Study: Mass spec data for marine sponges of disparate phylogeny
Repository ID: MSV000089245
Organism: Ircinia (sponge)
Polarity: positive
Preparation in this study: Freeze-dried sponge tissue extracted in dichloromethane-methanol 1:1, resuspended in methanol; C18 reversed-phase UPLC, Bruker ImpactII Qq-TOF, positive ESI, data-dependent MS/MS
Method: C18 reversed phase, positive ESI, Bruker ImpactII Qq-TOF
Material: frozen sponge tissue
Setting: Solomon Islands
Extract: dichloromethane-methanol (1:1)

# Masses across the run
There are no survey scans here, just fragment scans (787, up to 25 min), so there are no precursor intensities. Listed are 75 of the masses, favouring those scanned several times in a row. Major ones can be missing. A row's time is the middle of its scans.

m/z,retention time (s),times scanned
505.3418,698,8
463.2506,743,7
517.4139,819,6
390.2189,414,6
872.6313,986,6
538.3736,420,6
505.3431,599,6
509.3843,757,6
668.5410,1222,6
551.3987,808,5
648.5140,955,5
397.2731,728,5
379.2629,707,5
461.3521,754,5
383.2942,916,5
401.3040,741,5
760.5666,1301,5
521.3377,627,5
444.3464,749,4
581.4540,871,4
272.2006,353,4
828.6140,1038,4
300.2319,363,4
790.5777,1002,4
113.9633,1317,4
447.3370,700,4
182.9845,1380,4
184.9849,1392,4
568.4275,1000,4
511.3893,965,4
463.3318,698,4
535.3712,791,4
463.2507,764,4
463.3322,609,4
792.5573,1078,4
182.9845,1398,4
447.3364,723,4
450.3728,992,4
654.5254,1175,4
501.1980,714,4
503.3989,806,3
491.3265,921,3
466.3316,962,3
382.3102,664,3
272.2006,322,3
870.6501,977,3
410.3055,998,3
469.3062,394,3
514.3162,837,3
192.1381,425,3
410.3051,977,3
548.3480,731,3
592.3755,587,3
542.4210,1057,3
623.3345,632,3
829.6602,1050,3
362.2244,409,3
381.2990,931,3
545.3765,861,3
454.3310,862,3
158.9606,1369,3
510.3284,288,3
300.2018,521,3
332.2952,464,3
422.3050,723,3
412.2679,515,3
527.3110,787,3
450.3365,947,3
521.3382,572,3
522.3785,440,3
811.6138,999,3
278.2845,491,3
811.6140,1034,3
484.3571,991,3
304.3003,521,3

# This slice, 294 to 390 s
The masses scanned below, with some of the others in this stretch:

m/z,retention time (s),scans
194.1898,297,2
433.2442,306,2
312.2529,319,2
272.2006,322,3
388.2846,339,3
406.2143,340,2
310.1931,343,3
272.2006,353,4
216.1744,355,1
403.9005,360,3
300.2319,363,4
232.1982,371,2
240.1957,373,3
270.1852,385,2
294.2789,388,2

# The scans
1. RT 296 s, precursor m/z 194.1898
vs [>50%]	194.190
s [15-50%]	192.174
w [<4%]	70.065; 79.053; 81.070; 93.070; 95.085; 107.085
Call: The ion is C13H24N+.

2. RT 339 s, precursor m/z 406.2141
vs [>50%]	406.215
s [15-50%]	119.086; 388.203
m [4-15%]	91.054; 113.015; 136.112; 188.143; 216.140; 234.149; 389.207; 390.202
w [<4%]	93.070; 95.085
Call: C23H33ClNO3+; most likely C23H32ClNO3 as [M+H]+. No structure assigned.
Ranked candidates for C23H32ClNO3 [M+H]+: halichlorine, CC1C=CC(O)C=C(Cl)CCOC(=O)C2=CCC3CCCC4(CCCC14)N3C2 0.18; other 0.82
Fragment ions: 406.215 C23H33ClNO3+ (precursor); 388.203 C23H31ClNO2+; 234.149 C14H20NO2+; 216.140 C14H18NO+; 188.143 C13H18N+; 136.112 C9H14N+; 119.086 C9H11+; 113.015 C6H6Cl+; 95.085 C7H11+; 93.070 C7H9+; 91.054 C7H7+

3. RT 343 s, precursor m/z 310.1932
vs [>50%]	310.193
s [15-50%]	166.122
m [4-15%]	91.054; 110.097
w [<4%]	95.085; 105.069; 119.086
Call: Fragments with one fitting formula: 119.086 C9H11+, 110.097 C7H12N+, 105.069 C8H9+, 95.085 C7H11+, 91.054 C7H7+. Possible markers: 91.054 (benzyl or tropylium). Candidate ion formulas, none certain: C18H29ClNO+, score 0.30; C19H24N3O+, score 0.29; C16H28N3OS+, score 0.17.

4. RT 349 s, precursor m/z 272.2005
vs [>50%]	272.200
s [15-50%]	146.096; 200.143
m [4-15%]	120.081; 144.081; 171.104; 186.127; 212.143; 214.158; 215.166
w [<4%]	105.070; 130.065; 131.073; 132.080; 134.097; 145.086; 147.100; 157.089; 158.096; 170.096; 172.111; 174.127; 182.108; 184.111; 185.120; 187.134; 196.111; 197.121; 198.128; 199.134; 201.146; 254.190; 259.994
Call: C18H26NO+; most likely C18H25NO as [M+H]+. No structure assigned.
Fragment ions: 272.200 C18H26NO+ (precursor); 254.190 C18H24N+; 214.158 C15H20N+; 212.143 C15H18N+; 200.143 C14H18N+; 198.128 C14H16N+; 186.127 C13H16N+; 184.111 C13H14N+; 174.127 C12H16N+; 172.111 C12H14N+; 170.096 C12H12N+; 158.096 C11H12N+; 146.096 C10H12N+; 144.081 C10H10N+; 134.097 C9H12N+; 132.080 C9H10N+; 120.081 C8H10N+; 105.070 C8H9+

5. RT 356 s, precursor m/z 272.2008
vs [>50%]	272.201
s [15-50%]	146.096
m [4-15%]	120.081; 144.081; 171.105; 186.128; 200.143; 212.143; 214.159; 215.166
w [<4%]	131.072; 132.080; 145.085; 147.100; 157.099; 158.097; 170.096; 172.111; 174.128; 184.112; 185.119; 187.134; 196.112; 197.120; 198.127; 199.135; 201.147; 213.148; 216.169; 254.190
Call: C18H26NO+; most likely C18H25NO as [M+H]+. No structure assigned.
Fragment ions: 272.201 C18H26NO+ (precursor); 254.190 C18H24N+; 214.159 C15H20N+; 212.143 C15H18N+; 200.143 C14H18N+; 198.127 C14H16N+; 186.128 C13H16N+; 184.112 C13H14N+; 174.128 C12H16N+; 172.111 C12H14N+; 170.096 C12H12N+; 158.097 C11H12N+; 146.096 C10H12N+; 144.081 C10H10N+; 120.081 C8H10N+

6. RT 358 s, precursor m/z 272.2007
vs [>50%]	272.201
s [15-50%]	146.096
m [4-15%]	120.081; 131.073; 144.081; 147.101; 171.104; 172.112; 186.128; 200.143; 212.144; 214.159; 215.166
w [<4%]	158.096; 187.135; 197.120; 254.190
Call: C18H26NO+; most likely C18H25NO as [M+H]+. No structure assigned.
Fragment ions: 272.201 C18H26NO+ (precursor); 254.190 C18H24N+; 214.159 C15H20N+; 212.144 C15H18N+; 200.143 C14H18N+; 186.128 C13H16N+; 172.112 C12H14N+; 158.096 C11H12N+; 146.096 C10H12N+; 144.081 C10H10N+; 120.081 C8H10N+

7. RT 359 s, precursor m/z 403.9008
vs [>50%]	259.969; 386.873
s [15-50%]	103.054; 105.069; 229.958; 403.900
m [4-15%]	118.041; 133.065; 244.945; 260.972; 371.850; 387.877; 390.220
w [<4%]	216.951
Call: Likely inorganic or metal-containing ion.

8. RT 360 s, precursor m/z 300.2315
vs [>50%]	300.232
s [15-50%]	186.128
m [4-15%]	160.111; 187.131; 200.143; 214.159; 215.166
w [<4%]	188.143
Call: Level 4: C20H29NO | [M+H]+.
Fragment ions: 300.232 C20H30NO+ (precursor); 214.159 C15H20N+; 200.143 C14H18N+; 188.143 C13H18N+; 186.128 C13H16N+; 160.111 C11H14N+

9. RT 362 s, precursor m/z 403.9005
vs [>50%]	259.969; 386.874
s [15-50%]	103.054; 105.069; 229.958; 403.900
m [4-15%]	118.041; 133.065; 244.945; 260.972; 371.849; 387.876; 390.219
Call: Likely inorganic or metal-containing ion.

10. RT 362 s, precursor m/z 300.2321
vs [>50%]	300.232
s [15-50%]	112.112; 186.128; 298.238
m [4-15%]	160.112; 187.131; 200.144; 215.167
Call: Fragments with one fitting formula: 160.112 C11H14N+, 112.112 C7H14N+.

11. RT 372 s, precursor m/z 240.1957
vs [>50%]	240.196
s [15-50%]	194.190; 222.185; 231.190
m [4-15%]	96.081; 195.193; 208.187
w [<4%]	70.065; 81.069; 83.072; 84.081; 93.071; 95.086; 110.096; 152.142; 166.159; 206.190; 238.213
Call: Best ion formula, uncertain: C14H26NO2+.
Fragment ions: 240.196 C14H26NO2+ (precursor); 222.185 C14H24NO+; 194.190 C13H24N+; 166.159 C11H20N+; 110.096 C7H12N+; 96.081 C6H10N+; 84.081 C5H10N+; 81.069 C6H9+; 70.065 C4H8N+

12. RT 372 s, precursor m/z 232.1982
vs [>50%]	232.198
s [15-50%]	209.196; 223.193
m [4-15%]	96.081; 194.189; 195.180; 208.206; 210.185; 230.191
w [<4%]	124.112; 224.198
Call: No annotation.

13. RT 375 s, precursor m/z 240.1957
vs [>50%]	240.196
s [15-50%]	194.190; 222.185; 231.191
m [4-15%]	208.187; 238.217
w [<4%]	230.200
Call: Best ion formula, uncertain: C14H26NO2+.
Fragment ions: 240.196 C14H26NO2+ (precursor); 222.185 C14H24NO+; 194.190 C13H24N+

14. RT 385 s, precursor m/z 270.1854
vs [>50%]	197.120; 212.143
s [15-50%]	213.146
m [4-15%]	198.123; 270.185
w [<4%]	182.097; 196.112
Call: C18H24NO+; most likely C18H23NO as [M+H]+. No structure assigned.
Ranked candidates for C18H23NO [M+H]+: CC(=O)CCc1c(C)[nH]c2cc3c(cc12)CCCCC3 0.14; other 0.86
Fragment ions: 270.185 C18H24NO+ (precursor); 212.143 C15H18N+

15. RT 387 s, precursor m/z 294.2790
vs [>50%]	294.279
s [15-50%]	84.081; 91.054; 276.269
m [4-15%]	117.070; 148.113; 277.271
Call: C19H36NO+; most likely C19H35NO as [M+H]+. No structure assigned.
Ranked candidates for C19H35NO [M+H]+: 1,1-dicyclohexyl-3-pyrrolidin-1-ylpropan-1-ol, OC(CCN1CCCC1)(C1CCCCC1)C1CCCCC1 0.13; CCC(O)C(C)CCC(C)C=C1CC(C)C2CCCN2C1 0.05; CCCCC(C=C1CN2CCCC2C(C)(O)C1)CCCC 0.05; CCCC(C)CCC(C)C=C1CN2CCCC2C(C)(O)C1 (in silico) 0.03; other 0.74
Fragment ions: 294.279 C19H36NO+ (precursor); 276.269 C19H34N+; 148.113 C10H14N+; 117.070 C9H9+; 91.054 C7H7+; 84.081 C5H10N+

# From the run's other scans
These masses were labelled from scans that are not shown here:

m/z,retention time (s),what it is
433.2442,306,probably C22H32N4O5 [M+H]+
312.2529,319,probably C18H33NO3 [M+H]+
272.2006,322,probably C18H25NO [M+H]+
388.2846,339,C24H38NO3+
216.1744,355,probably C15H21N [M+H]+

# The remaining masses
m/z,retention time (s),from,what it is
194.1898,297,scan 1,probably C13H24N+
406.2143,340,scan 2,probably C23H32ClNO3 [M+H]+
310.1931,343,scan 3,not assigned
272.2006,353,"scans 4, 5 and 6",probably C18H25NO [M+H]+
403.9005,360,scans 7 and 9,probably an inorganic or metal-containing ion
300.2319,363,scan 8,probably C20H29NO [M+H]+
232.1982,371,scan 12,not assigned
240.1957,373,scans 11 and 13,tentatively C14H26NO2+
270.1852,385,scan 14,probably C18H23NO [M+H]+
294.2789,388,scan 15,probably C19H35NO [M+H]+